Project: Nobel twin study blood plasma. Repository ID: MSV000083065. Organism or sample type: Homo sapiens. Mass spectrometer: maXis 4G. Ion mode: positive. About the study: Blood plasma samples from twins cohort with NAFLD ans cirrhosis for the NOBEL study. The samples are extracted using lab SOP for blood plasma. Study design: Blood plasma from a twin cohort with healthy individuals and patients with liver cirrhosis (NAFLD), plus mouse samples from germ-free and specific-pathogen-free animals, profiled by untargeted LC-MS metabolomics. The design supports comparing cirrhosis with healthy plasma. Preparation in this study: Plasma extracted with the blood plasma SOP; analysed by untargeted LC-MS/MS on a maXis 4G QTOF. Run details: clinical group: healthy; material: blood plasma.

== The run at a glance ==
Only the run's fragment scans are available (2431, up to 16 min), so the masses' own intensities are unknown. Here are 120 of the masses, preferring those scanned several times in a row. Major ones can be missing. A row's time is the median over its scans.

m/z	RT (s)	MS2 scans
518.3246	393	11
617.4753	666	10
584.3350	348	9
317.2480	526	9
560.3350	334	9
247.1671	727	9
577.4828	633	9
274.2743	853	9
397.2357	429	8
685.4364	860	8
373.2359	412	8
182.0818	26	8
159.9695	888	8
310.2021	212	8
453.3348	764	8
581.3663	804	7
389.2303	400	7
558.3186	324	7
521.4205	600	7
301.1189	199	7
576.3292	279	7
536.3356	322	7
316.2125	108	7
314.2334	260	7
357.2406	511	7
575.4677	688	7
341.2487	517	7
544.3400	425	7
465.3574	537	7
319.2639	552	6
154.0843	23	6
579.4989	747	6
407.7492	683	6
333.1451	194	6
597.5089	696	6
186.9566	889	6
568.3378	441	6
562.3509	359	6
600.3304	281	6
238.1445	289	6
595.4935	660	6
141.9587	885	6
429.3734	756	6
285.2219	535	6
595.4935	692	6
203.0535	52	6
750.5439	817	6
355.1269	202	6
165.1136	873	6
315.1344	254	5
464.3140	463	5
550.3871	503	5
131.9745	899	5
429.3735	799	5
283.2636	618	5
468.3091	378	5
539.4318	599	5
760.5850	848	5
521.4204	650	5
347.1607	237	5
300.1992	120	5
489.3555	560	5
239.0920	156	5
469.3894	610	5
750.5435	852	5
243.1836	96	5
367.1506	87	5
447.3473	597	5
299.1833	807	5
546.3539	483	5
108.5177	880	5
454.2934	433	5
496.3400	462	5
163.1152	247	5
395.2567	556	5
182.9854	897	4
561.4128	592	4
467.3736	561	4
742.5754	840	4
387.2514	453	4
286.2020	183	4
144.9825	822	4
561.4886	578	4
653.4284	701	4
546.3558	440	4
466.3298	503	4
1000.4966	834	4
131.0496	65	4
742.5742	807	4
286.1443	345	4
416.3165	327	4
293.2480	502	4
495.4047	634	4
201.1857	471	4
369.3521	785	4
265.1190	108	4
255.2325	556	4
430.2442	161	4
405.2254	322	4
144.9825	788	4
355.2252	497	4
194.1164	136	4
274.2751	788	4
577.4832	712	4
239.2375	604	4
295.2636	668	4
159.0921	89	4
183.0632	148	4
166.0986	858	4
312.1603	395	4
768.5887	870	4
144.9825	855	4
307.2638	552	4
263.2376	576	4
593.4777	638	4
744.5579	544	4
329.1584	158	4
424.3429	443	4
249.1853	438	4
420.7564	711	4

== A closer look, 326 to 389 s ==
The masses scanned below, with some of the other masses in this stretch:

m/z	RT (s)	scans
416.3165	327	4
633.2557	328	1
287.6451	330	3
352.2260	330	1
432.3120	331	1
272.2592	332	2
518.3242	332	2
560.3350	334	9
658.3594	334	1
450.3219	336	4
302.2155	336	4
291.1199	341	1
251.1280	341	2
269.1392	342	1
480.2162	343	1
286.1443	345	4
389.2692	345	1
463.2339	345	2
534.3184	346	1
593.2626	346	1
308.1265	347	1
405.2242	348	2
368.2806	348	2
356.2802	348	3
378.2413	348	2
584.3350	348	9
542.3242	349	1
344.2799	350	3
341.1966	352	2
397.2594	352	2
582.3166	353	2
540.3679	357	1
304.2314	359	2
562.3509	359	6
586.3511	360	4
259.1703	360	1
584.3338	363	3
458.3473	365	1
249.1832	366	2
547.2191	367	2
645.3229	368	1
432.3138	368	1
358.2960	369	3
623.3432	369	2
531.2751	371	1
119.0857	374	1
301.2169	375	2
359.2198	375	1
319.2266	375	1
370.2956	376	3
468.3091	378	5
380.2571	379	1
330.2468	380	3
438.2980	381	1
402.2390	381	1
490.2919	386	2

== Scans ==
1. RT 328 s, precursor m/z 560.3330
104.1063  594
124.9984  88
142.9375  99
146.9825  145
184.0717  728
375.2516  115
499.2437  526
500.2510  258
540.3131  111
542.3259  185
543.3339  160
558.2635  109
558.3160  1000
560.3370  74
The ion is C28H51NO8P+. A better scan would help confirm this.

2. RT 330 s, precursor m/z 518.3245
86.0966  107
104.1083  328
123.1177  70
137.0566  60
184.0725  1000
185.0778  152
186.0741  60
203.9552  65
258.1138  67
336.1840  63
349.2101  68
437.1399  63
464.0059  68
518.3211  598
[M+H]+ of LPC 18:3, C26H48NO7P (rule-based lipid annotation). Double-bond position and branching are not determined.

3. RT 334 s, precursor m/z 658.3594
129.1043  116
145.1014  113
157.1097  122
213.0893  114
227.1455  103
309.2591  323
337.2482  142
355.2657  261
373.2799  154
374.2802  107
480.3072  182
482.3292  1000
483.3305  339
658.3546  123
Precursor loses C6H8O6 to 482.3292. Best ion formula, uncertain: C36H52NO10+. Another ion of the same compound would help confirm this. Confidence 0.56.

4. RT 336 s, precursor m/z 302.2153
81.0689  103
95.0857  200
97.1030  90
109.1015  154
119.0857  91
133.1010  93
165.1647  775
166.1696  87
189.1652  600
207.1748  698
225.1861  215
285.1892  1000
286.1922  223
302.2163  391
The ion is C16H32NO2S+. Confidence 0.97. Likely class: Fatty Acyls.

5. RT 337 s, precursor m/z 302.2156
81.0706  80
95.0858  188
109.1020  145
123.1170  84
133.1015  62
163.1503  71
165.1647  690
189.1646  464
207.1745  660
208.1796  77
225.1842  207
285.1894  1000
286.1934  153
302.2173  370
The ion is C16H32NO2S+. Confidence 0.97. Likely class: Fatty Acyls.

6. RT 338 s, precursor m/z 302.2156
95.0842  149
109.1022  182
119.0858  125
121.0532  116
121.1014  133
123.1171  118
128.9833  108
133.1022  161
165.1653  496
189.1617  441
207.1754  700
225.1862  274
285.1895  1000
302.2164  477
Fragments: 285.1895 C16H29O2S+, 207.1754 C14H23O+. The ion is C16H32NO2S+. Confidence 0.97.

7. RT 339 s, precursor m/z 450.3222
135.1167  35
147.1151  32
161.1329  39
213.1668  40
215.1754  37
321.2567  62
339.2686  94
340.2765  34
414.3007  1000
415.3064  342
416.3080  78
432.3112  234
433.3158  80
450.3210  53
Fragments: 432.3112 C26H42NO4+, 414.3007 C26H40NO3+, 339.2686 C24H35O+. [M+H]+ of C26H43NO5: Glycoursodeoxycholic acid, CC(CCC(=O)NCC(=O)O)C1CCC2C3C(O)CC4CC(O)CCC4(C)C3CCC12C, or an isomer much like it. Confidence 0.98.

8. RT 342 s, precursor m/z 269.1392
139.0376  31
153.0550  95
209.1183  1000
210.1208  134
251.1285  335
The ion is C14H21O5+. Confidence 0.99.

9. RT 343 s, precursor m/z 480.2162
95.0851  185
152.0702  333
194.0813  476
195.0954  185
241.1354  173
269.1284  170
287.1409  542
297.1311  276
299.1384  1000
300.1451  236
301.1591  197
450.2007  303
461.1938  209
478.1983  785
Ion C26H30N3O6+, likely [M+H]+ of C26H29N3O6; structure open. A better scan would help confirm this. Confidence 0.76.
Chance of each structure for C26H29N3O6 [M+H]+:
C=CC1=C(C)C(=Cc2[nH]c(Cc3[nH]c(C=O)c(C)c3CCC(=O)O)c(CCC(=O)O)c2C)NC1=O 16%
C=CC1=C(C)C(=O)NC1=Cc1[nH]c(Cc2[nH]c(C=O)c(C)c2CCC(=O)O)c(CCC(=O)O)c1C 13%
something else 71%

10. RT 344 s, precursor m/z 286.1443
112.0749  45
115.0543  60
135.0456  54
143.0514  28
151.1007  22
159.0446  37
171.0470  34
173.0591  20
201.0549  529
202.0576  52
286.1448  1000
Piperine, C17H19NO3, [M+H]+, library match (level 2). SMILES O=C(C=CC=Cc1ccc2c(c1)OCO2)N1CCCCC1 Regioisomers cannot be ruled out by MS2.

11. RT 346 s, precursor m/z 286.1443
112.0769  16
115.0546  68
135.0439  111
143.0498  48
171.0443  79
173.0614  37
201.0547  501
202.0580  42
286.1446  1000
Neutral formula C17H19NO3 ([M+H]+); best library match Piperine, SMILES C1CCCN(C(=O)C=CC=Cc2ccc3c(c2)OCO3)C1. No standard was run, so an isomer is possible.

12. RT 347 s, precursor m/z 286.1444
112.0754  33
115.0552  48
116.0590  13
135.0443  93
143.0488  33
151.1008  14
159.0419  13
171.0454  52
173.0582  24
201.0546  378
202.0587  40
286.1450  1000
Fragments: 201.0546 C12H9O3+, 171.0454 C11H7O2+, 143.0488 C10H7O+, 135.0443 C8H7O2+, 115.0552 C9H7+, 112.0754 C6H10NO+. C17H19NO3, seen as [M+H]+. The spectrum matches Piperine, N1(C(=O)C=CC=Cc2ccc3c(c2)OCO3)CCCCC1 (MSI level 2). Isomers are not excluded.

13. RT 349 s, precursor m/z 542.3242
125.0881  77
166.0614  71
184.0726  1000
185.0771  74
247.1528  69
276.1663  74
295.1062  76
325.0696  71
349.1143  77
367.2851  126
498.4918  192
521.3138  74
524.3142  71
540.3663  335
The ion is C28H49NO7P+. Confidence 0.96.

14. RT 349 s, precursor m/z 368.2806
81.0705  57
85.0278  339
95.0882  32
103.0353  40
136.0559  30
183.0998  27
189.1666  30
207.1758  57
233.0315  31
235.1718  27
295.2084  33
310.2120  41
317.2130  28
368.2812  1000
The ion is C21H38NO4+. Confidence 0.98. Likely class: Fatty Acyls.

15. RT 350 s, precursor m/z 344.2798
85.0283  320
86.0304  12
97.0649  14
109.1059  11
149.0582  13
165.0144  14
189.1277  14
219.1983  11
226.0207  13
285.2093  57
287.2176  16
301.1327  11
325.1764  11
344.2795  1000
The ion is C19H38NO4+. Confidence 0.99.

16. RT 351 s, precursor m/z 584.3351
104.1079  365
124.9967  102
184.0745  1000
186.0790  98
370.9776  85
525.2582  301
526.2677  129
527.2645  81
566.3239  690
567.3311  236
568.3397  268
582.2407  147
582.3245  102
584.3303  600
Best formula C31H40F3N7O as [M+H]+; not identified further.

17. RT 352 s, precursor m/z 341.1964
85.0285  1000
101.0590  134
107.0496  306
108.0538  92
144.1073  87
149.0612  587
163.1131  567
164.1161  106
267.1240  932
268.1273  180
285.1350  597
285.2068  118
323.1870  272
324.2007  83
Ion C18H29O6+, likely [M+H]+ of C18H28O6; structure open. Confidence 0.96.
Chance of each structure for C18H28O6 [M+H]+:
CC(C)(C)c1cc(CCC(=O)OCC(CO)(CO)CO)ccc1O (in silico) 22%
something else 78%

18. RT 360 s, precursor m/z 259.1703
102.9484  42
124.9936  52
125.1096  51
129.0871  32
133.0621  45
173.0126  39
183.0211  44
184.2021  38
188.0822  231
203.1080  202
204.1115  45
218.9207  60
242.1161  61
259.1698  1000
Precursor loses C4H8 to 203.1080. Best ion formula, uncertain: C17H23O2+. A better scan would help confirm this.

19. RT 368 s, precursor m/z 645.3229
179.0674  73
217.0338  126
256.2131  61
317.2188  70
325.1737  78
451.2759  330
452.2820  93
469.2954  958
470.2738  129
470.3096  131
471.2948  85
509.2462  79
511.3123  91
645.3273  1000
Best ion formula, uncertain: C33H50NaO11+. A better scan would help confirm this. Confidence 0.90.

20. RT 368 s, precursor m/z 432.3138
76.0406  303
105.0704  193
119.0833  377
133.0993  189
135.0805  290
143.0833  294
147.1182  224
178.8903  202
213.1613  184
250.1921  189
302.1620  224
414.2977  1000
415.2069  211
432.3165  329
Best ion formula, uncertain: C26H42NO4+. A better scan would help confirm this. Much of the strong signal is not assigned to this ion.

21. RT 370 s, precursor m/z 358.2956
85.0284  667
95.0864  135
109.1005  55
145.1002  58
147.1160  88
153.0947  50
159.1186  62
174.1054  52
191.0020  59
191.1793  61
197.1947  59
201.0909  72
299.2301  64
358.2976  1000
Fragment formulas: 191.1793 C14H23+, 95.0864 C7H11+, 85.0284 C4H5O2+. The ion is C20H40NO4+. Confidence 0.95.

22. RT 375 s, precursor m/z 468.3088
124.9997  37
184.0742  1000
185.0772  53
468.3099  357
The ion is C22H47NO7P+. Confidence 1.00.

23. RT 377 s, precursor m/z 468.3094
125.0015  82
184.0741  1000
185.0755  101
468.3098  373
The ion is C22H47NO7P+. Confidence 1.00.

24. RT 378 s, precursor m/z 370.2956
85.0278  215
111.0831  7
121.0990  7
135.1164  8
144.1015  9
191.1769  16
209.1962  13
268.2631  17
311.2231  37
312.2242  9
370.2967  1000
Level 3: CAR 14:1 | C21H39NO4 | [M+H]+. Double-bond position and branching are not determined.

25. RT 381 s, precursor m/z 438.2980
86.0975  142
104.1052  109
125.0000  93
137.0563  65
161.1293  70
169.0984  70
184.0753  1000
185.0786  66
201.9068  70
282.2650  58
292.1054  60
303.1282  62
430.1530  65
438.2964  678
Assigned ions: 169.0984 C6H18O3P+, 125.0000 C2H6O4P+, 86.0975 C5H12N+. Best ion formula, uncertain: C21H45NO6P+.

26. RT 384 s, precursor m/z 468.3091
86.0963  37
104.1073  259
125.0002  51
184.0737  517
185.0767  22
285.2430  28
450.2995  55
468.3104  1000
Fragment formulas: 184.0737 C5H15NO4P+, 104.1073 C5H14NO+. Lipid: LPC 14:0 (C22H46NO7P, [M+H]+). The spectrum gives chain length, not branching or attachment site.

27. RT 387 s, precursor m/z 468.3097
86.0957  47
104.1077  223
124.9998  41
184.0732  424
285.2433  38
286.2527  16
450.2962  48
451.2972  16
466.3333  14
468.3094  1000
[M+H]+ of LPC 14:0, C22H46NO7P (rule-based lipid annotation).

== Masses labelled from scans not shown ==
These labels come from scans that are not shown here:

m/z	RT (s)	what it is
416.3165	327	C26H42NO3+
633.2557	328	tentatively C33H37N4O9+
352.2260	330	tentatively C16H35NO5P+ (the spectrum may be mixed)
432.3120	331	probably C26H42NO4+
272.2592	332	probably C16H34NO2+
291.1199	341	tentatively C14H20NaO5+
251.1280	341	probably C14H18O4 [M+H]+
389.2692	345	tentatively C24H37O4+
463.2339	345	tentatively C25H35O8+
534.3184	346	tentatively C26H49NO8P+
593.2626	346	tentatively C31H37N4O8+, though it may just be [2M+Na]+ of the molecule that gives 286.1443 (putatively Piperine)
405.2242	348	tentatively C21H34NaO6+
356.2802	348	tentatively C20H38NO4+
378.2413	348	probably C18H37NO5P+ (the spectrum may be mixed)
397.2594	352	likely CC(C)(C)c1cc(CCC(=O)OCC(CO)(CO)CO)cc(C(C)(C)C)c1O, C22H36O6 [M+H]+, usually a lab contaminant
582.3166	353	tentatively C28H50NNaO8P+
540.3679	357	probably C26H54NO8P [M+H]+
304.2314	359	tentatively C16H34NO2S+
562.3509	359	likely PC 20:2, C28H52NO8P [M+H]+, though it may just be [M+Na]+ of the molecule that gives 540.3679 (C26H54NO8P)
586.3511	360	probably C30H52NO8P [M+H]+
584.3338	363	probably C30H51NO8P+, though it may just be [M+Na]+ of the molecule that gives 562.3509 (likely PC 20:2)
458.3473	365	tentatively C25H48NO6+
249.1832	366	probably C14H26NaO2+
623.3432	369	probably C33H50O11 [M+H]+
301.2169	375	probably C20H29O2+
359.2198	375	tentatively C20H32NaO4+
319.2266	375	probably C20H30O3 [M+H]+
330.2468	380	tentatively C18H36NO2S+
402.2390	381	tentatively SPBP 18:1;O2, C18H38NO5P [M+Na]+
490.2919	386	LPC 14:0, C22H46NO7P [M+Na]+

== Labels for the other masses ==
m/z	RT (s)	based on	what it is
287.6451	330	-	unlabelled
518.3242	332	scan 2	LPC 18:3, C26H48NO7P [M+H]+
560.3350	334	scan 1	probably C28H51NO8P+
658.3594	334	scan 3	tentatively C36H52NO10+
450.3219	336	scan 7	Glycoursodeoxycholic acid or an isomer, C26H43NO5 [M+H]+
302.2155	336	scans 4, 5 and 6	C16H32NO2S+
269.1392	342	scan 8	C14H21O5+
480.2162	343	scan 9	probably C26H29N3O6 [M+H]+
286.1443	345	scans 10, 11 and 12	putatively Piperine, C17H19NO3 [M+H]+
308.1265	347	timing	probably [M+Na]+ of the molecule that gives 286.1443 (putatively Piperine)
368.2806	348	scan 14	C21H38NO4+
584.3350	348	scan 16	probably C31H40F3N7O [M+H]+
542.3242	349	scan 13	C28H49NO7P+
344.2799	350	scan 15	C19H38NO4+
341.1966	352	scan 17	probably C18H28O6 [M+H]+
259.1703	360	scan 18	tentatively C17H23O2+
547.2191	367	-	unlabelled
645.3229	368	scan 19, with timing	probably [M+Na]+ of the molecule that gives 623.3432 (C33H50O11)
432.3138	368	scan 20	tentatively C26H42NO4+ (the spectrum may be mixed)
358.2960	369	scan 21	C20H40NO4+
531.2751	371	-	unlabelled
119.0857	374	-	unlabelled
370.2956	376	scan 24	CAR 14:1, C21H39NO4 [M+H]+
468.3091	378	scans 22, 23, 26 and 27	LPC 14:0, C22H46NO7P [M+H]+
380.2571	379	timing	probably [M+H]+ of the molecule that gives 402.2390 (tentatively SPBP 18:1;O2)
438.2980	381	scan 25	tentatively C21H45NO6P+

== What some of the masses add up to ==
- At 345 s, 2 masses probably come from one molecule, putatively Piperine (C17H19NO3): 286.1443 [M+H]+ and 308.1265 [M+Na]+.
- At 369 s, 2 masses probably come from one molecule, C33H50O11: 623.3432 [M+H]+ and 645.3229 [M+Na]+.
- At 381 s, 2 masses probably come from one molecule, tentatively SPBP 18:1;O2 (C18H38NO5P): 402.2390 [M+Na]+ and 380.2571 [M+H]+.